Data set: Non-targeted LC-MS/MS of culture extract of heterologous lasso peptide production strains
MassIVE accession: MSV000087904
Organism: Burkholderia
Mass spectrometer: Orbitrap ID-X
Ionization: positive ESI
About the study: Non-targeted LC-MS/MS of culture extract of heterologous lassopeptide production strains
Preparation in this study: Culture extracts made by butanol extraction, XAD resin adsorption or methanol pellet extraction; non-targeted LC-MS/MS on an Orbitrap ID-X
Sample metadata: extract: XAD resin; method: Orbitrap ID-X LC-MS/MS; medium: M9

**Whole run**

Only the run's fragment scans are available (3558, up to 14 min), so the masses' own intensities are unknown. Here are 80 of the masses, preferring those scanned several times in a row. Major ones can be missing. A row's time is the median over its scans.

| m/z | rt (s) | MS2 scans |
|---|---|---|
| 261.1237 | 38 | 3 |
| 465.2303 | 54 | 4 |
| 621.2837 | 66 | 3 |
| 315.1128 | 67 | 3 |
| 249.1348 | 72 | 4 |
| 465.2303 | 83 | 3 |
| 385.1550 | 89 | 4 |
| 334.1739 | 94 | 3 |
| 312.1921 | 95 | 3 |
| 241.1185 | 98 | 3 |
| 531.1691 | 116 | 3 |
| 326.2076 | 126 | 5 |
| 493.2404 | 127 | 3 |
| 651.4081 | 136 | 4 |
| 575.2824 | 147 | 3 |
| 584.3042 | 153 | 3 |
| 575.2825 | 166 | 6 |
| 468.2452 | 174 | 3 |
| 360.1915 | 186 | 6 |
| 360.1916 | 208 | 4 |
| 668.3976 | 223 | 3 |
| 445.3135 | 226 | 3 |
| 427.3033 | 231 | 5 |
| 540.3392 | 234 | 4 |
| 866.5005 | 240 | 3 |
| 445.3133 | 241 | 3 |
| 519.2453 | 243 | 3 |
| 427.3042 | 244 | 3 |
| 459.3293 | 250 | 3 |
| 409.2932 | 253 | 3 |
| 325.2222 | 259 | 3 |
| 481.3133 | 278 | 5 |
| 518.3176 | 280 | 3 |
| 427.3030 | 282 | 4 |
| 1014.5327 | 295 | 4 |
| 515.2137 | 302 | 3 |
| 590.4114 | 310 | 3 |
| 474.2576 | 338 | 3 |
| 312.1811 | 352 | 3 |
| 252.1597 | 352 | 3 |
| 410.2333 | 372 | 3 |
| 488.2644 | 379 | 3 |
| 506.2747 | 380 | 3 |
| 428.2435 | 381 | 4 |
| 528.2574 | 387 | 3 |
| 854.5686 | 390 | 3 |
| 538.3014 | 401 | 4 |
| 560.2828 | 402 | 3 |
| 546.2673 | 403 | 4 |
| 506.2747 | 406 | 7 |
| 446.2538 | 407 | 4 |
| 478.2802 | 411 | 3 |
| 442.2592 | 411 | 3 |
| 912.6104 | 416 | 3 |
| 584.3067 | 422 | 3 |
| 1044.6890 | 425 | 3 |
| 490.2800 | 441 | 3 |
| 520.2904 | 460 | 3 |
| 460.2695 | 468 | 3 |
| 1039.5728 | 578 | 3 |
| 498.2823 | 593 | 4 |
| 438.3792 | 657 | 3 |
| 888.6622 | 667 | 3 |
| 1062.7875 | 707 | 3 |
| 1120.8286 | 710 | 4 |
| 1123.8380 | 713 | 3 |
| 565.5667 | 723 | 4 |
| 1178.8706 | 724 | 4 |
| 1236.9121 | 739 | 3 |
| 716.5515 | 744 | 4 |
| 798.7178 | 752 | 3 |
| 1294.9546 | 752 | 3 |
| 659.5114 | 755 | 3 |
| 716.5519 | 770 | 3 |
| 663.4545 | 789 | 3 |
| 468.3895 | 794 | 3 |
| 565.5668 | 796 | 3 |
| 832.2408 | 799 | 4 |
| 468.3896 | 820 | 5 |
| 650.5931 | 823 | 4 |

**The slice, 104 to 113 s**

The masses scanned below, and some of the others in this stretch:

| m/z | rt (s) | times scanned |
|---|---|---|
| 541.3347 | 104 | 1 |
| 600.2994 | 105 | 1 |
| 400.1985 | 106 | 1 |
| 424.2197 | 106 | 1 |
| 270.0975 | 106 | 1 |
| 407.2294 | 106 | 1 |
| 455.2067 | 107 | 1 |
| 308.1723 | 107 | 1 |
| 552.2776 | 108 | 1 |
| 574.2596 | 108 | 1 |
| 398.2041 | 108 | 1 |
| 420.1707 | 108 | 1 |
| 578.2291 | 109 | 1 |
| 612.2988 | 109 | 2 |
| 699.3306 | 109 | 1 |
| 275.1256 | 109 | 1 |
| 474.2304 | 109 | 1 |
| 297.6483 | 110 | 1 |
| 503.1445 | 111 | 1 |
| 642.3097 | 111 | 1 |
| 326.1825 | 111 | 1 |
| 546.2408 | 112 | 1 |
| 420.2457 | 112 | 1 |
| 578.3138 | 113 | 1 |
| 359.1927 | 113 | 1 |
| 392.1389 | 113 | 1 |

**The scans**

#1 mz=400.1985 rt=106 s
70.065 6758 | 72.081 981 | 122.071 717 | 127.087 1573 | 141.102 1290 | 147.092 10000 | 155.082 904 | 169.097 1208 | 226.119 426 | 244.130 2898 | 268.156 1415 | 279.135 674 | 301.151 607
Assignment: Precursor loses C5H8O4 to 268.156. Low-mass fragments fit 169.097 C8H13N2O2+, 155.082 C7H11N2O2+, 147.092 C9H11N2+, 141.102 C7H13N2O+, 127.087 C6H11N2O+, 122.071 C6H8N3+, 72.081 C4H10N+, 70.065 C4H8N+. Often a marker: 70.065 (proline immonium); isomers are possible. Tentative formulas, best first: C20H26N5O4+ 0.46. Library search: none.

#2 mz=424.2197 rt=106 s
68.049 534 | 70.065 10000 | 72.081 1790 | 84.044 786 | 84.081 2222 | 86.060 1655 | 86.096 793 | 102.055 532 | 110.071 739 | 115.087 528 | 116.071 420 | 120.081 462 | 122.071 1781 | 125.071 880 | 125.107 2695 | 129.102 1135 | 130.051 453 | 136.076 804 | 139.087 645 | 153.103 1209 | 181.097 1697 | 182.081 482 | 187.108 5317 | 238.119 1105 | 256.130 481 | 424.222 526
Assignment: Best ion formula, uncertain: C19H30N5O6+.
Fragment ions:
- m/z 424.222 precursor
- m/z 238.119 C11H16N3O3+
- m/z 187.108 C8H15N2O3+
- m/z 182.081 C9H12NO3+
- m/z 181.097 C9H13N2O2+
- m/z 153.103 C8H13N2O+
- m/z 139.087 C7H11N2O+
- m/z 136.076 C8H10NO+
- m/z 130.051 C5H8NO3+
- m/z 129.102 C6H13N2O+
- m/z 125.107 C7H13N2+
- m/z 125.071 C6H9N2O+
- m/z 122.071 C6H8N3+
- m/z 120.081 C8H10N+
- m/z 116.071 C5H10NO2+
- m/z 115.087 C5H11N2O+
- m/z 110.071 C5H8N3+
- m/z 102.055 C4H8NO2+
- m/z 86.096 C5H12N+
- m/z 86.060 C4H8NO+
- m/z 84.081 C5H10N+
- m/z 84.044 C4H6NO+
- m/z 72.081 C4H10N+
- m/z 70.065 C4H8N+
- m/z 68.049 C4H6N+

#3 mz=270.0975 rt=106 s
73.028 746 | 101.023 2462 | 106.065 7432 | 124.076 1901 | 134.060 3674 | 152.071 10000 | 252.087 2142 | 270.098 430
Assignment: [M+H]+ of C12H15NO6; a weak lead is Cc1ncc(COC(=O)CCC(=O)O)c(CO)c1O or something close to it. Likely class: Pyridines and derivatives.
Fragment ions:
- m/z 270.098 precursor
- m/z 252.087 C12H14NO5+ loss of H2O
- m/z 152.071 C8H10NO2+
- m/z 134.060 C8H8NO+
- m/z 124.076 C7H10NO+
- m/z 106.065 C7H8N+
- m/z 101.023 C4H5O3+
- m/z 73.028 C3H5O2+
Possible structures for C12H15NO6 [M+H]+ (probability):
- Cc1ncc(COC(=O)CCC(=O)O)c(CO)c1O 39%
- other 61%

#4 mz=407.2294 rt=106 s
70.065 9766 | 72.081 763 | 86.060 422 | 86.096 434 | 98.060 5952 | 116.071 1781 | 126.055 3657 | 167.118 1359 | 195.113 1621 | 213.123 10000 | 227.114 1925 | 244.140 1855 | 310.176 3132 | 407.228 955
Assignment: Ion C20H31N4O5+, likely [M+H]+ of C20H30N4O5; structure open.
Fragment ions:
- m/z 407.228 precursor
- m/z 310.176 C15H24N3O4+ loss of C5H7NO
- m/z 227.114 C9H15N4O3+
- m/z 213.123 C10H17N2O3+
- m/z 195.113 C10H15N2O2+
- m/z 167.118 C9H15N2O+
- m/z 126.055 C6H8NO2+
- m/z 116.071 C5H10NO2+
- m/z 98.060 C5H8NO+
- m/z 86.096 C5H12N+
- m/z 86.060 C4H8NO+
- m/z 72.081 C4H10N+
- m/z 70.065 C4H8N+
Possible structures for C20H30N4O5 [M+H]+ (probability):
- O=C(O)C1CCCN1C(=O)C1CCCN1C(=O)C1CCCN1C(=O)C1CCCN1 (in silico) 22%
- O=C(OC(=O)C1CCCN1C(=O)C1CCCN1)C1CCCN1C(=O)C1CCCN1 3%
- other 75%

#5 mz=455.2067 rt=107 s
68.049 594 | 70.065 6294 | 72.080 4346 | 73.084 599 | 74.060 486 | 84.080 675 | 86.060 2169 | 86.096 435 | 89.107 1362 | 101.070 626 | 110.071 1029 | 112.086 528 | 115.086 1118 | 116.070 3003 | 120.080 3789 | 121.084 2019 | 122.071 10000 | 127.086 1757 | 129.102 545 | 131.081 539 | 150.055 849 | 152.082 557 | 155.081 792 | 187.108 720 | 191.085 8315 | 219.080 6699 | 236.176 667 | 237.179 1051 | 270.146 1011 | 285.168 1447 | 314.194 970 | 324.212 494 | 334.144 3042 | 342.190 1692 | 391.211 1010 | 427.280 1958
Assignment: Low-mass fragments fit 155.081 C7H11N2O2+, 152.082 C7H10N3O+, 129.102 C6H13N2O+, 127.086 C6H11N2O+, 122.071 C6H8N3+, 120.080 C8H10N+, 116.070 C5H10NO2+, 115.086 C5H11N2O+, 112.086 C5H10N3+, 110.071 C5H8N3+, 101.070 C4H9N2O+, 89.107 C4H13N2+, 86.060 C4H8NO+, 84.080 C5H10N+, 72.080 C4H10N+, 70.065 C4H8N+, 68.049 C4H6N+. Often a marker: 120.080 (phenylalanine immonium), 70.065 (proline immonium); isomers are possible. No confident formula. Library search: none.

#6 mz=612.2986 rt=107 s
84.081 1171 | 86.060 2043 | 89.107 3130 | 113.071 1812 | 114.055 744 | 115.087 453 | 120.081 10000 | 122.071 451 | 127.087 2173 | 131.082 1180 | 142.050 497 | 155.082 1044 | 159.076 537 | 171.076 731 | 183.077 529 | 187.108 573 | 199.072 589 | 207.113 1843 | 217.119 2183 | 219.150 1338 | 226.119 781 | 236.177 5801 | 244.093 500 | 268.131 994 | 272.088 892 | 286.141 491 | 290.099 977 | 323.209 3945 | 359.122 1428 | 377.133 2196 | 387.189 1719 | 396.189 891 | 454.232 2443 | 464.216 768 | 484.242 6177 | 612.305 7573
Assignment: Low-mass fragments fit 171.076 C7H11N2O3+, 159.076 C6H11N2O3+, 155.082 C7H11N2O2+, 131.082 C5H11N2O2+, 127.087 C6H11N2O+, 120.081 C8H10N+, 114.055 C5H8NO2+, 113.071 C5H9N2O+, 89.107 C4H13N2+, 86.060 C4H8NO+, 84.081 C5H10N+. Often a marker: 120.081 (phenylalanine immonium); isomers are possible. No confident formula. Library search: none.

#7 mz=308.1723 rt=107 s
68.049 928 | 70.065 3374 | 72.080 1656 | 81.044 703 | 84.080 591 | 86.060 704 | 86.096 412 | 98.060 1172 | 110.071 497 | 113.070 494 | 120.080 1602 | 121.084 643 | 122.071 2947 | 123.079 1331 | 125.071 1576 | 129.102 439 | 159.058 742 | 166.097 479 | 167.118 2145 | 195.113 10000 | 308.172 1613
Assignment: Ion C14H22N5O3+, likely [M+H]+ of C14H21N5O3; structure open. A better scan would help confirm this.
Fragment ions:
- m/z 308.172 precursor
- m/z 195.113 C10H15N2O2+
- m/z 167.118 C9H15N2O+
- m/z 166.097 C8H12N3O+
- m/z 129.102 C6H13N2O+
- m/z 125.071 C6H9N2O+
- m/z 123.079 C6H9N3+•
- m/z 122.071 C6H8N3+
- m/z 120.080 C8H10N+
- m/z 113.070 C5H9N2O+
- m/z 110.071 C5H8N3+
- m/z 98.060 C5H8NO+
- m/z 86.096 C5H12N+
- m/z 86.060 C4H8NO+
- m/z 84.080 C5H10N+
- m/z 81.044 C4H5N2+
- m/z 72.080 C4H10N+
- m/z 70.065 C4H8N+
- m/z 68.049 C4H6N+

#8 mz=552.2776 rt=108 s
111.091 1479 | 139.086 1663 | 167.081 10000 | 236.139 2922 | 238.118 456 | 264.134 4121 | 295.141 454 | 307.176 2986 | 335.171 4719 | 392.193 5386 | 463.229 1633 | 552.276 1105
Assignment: Best ion formula, uncertain: C24H38N7O8+. Another ion of the same compound would help confirm this.
Fragment ions:
- m/z 552.276 precursor
- m/z 463.229 C21H31N6O6+ loss of C3H7NO2
- m/z 392.193 C18H26N5O5+
- m/z 335.171 C16H23N4O4+
- m/z 307.176 C15H23N4O3+
- m/z 295.141 C13H19N4O4+
- m/z 264.134 C13H18N3O3+
- m/z 238.118 C11H16N3O3+
- m/z 236.139 C12H18N3O2+
- m/z 167.081 C8H11N2O2+
- m/z 139.086 C7H11N2O+
- m/z 111.091 C6H11N2+

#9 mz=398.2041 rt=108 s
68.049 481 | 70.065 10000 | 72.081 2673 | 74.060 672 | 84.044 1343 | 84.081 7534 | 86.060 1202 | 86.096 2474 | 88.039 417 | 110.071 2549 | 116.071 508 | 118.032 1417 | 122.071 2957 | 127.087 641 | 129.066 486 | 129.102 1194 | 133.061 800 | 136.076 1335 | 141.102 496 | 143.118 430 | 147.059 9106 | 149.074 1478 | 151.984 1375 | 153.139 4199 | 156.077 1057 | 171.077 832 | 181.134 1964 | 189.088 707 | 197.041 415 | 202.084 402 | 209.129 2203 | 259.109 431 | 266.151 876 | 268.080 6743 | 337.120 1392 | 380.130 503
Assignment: Likely CC(NC(=O)C1CCCN1C(=O)CN)C(=O)NCC(=O)N1CCCC1C(=O)O or a close isomer (C17H27N5O6, [M+H]+). Likely class: Polypeptides. A better scan would help confirm this.
Fragment ions:
- m/z 268.080 C10H12N4O5+•
- m/z 209.129 C11H17N2O2+
- m/z 181.134 C10H17N2O+
- m/z 171.077 C7H11N2O3+
- m/z 156.077 C6H10N3O2+
- m/z 153.139 C9H17N2+
- m/z 143.118 C7H15N2O+
- m/z 141.102 C7H13N2O+
- m/z 136.076 C8H10NO+
- m/z 133.061 C4H9N2O3+
- m/z 129.102 C6H13N2O+
- m/z 129.066 C5H9N2O2+
- m/z 127.087 C6H11N2O+
- m/z 122.071 C6H8N3+
- m/z 116.071 C5H10NO2+
- m/z 110.071 C5H8N3+
- m/z 88.039 C3H6NO2+
- m/z 86.096 C5H12N+
- m/z 86.060 C4H8NO+
- m/z 84.081 C5H10N+
- m/z 84.044 C4H6NO+
- m/z 74.060 C3H8NO+
- m/z 72.081 C4H10N+
- m/z 70.065 C4H8N+
- m/z 68.049 C4H6N+

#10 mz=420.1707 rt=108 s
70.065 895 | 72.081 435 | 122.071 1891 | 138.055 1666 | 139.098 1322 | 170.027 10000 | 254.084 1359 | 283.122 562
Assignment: Best ion formula, uncertain: C19H26N5O4S+.
Fragment ions:
- m/z 283.122 C12H19N4O2S+
- m/z 254.084 C12H16NO3S+
- m/z 170.027 C7H8NO2S+
- m/z 139.098 C6H11N4+
- m/z 138.055 C7H8NO2+
- m/z 122.071 C6H8N3+
- m/z 72.081 C4H10N+
- m/z 70.065 C4H8N+
Possible structures for C19H25N5O4S [M+H]+ (probability):
- CC(=C(CCO)SCCNC(=O)c1ccco1)N(C=O)Cc1cnc(C)nc1N (in silico) 13%
- other 87%

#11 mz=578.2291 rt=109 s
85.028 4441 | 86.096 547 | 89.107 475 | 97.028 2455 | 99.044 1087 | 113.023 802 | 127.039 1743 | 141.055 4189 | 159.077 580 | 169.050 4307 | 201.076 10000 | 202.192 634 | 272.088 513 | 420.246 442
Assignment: Ion C21H40NO17+, likely [M+NH4]+ of C21H36O17; structure open. Likely class: Organooxygen compounds.
Fragment ions:
- m/z 201.076 C9H13O5+
- m/z 169.050 C8H9O4+
- m/z 141.055 C7H9O3+
- m/z 127.039 C6H7O3+
- m/z 113.023 C5H5O3+
- m/z 99.044 C5H7O2+
- m/z 97.028 C5H5O2+
- m/z 85.028 C4H5O2+

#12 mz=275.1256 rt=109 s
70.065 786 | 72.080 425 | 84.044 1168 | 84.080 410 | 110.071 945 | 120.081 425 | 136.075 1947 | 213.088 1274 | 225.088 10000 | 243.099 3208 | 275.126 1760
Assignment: Formula only (level 4): C12H14N6O2, [M+H]+.
Fragment ions:
- m/z 275.126 precursor
- m/z 243.099 C11H11N6O+ loss of CH4O
- m/z 225.088 C11H9N6+
- m/z 213.088 C10H9N6+ loss of C2H6O2
- m/z 136.075 C8H10NO+
- m/z 120.081 C8H10N+
- m/z 110.071 C5H8N3+
- m/z 84.080 C5H10N+
- m/z 84.044 C4H6NO+
- m/z 72.080 C4H10N+
- m/z 70.065 C4H8N+

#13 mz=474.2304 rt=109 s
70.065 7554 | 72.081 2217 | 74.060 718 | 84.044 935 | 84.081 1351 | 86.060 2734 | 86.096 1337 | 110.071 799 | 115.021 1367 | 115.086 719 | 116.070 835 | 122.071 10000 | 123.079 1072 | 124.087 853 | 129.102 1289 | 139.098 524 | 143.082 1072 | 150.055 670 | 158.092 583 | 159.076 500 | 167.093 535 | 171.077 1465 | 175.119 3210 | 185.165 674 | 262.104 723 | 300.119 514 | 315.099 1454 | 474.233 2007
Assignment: Low-mass fragments fit 171.077 C7H11N2O3+, 167.093 C7H11N4O+, 158.092 C6H12N3O2+, 143.082 C6H11N2O2+, 139.098 C6H11N4+, 129.102 C6H13N2O+, 124.087 C6H10N3+, 122.071 C6H8N3+, 116.070 C5H10NO2+, 115.086 C5H11N2O+, 110.071 C5H8N3+, 86.096 C5H12N+, 86.060 C4H8NO+, 84.081 C5H10N+, 84.044 C4H6NO+, 74.060 C3H8NO+, 72.081 C4H10N+, 70.065 C4H8N+. Often a marker: 70.065 (proline immonium); isomers are possible. No confident formula. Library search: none.

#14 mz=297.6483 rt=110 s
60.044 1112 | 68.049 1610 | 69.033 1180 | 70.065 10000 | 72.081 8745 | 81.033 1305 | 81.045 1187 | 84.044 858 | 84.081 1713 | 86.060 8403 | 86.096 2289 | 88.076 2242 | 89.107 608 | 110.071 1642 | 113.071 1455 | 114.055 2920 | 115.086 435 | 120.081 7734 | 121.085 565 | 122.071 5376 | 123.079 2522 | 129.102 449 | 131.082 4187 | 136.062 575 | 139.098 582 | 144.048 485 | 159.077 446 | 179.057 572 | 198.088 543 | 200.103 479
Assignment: Low-mass fragments fit 89.107 C4H13N2+, 88.076 C4H10NO+, 86.096 C5H12N+, 86.060 C4H8NO+, 84.081 C5H10N+, 84.044 C4H6NO+, 81.045 C4H5N2+, 81.033 C5H5O+, 72.081 C4H10N+, 70.065 C4H8N+, 69.033 C4H5O+, 68.049 C4H6N+, 60.044 C2H6NO+. Often a marker: 86.096 (leucine or isoleucine immonium), 84.081 (lysine or pipecolate immonium), 70.065 (proline immonium); isomers are possible. No confident formula. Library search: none.

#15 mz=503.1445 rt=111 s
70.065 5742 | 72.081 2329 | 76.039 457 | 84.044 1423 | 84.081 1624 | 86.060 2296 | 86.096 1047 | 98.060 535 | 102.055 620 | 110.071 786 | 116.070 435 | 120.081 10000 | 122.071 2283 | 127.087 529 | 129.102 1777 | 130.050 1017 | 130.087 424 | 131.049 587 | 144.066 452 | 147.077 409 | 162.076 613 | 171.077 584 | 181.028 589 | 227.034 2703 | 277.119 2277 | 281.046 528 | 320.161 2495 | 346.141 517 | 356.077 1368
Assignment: Low-mass fragments fit 162.076 C6H12NO4+, 130.050 C5H8NO3+, 129.102 C6H13N2O+, 127.087 C6H11N2O+, 122.071 C6H8N3+, 120.081 C8H10N+, 110.071 C5H8N3+, 102.055 C4H8NO2+, 98.060 C5H8NO+, 86.096 C5H12N+, 86.060 C4H8NO+, 84.081 C5H10N+, 84.044 C4H6NO+, 72.081 C4H10N+, 70.065 C4H8N+. Often a marker: 120.081 (phenylalanine immonium), 84.081 (lysine or pipecolate immonium), 70.065 (proline immonium); isomers are possible. No confident formula. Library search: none.

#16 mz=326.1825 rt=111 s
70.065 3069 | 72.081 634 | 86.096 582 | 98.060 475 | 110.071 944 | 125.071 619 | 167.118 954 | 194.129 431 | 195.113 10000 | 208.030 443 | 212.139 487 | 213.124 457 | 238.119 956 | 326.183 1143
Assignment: Ion C14H24N5O4+, likely [M+H]+ of C14H23N5O4; structure open. Likely class: Carboxylic acids and derivatives.
Fragment ions:
- m/z 326.183 precursor
- m/z 238.119 C11H16N3O3+ loss of C3H8N2O
- m/z 213.124 C10H17N2O3+
- m/z 212.139 C10H18N3O2+
- m/z 195.113 C10H15N2O2+
- m/z 194.129 C10H16N3O+
- m/z 167.118 C9H15N2O+
- m/z 125.071 C6H9N2O+
- m/z 110.071 C5H8N3+
- m/z 98.060 C5H8NO+
- m/z 86.096 C5H12N+
- m/z 72.081 C4H10N+
- m/z 70.065 C4H8N+

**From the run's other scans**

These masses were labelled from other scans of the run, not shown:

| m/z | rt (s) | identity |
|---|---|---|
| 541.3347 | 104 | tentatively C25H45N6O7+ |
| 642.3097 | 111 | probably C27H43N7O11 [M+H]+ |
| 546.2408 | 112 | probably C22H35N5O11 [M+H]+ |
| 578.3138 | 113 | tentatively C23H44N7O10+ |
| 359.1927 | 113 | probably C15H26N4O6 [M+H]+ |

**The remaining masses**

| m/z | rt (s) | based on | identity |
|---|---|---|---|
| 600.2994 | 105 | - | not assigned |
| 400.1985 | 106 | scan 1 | not assigned |
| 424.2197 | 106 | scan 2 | tentatively C19H30N5O6+ |
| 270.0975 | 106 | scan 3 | tentatively Cc1ncc(COC(=O)CCC(=O)O)c(CO)c1O or an isomer, C12H15NO6 [M+H]+ |
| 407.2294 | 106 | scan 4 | probably C20H30N4O5 [M+H]+ |
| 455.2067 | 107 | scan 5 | not assigned |
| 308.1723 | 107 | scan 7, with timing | probably [M+H-H2O]+ of the molecule that gives 326.1825 (C14H23N5O4) |
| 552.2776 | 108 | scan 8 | tentatively C24H38N7O8+ |
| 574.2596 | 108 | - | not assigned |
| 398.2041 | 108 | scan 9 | likely CC(NC(=O)C1CCCN1C(=O)CN)C(=O)NCC(=O)N1CCCC1C(=O)O or an isomer, C17H27N5O6 [M+H]+ |
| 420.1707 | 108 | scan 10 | tentatively C19H26N5O4S+ |
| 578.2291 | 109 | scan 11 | probably C21H36O17 [M+NH4]+ |
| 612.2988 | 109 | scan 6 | not assigned |
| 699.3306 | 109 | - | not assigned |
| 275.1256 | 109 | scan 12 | probably C12H14N6O2 [M+H]+ |
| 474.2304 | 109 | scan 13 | not assigned |
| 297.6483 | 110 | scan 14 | not assigned |
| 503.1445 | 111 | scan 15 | not assigned |
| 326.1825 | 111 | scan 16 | probably C14H23N5O4 [M+H]+ |
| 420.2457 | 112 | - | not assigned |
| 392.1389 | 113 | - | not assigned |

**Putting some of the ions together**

- At 111 s, 2 masses probably come from one molecule, C14H23N5O4: 326.1825 [M+H]+ and 308.1723 [M+H-H2O]+.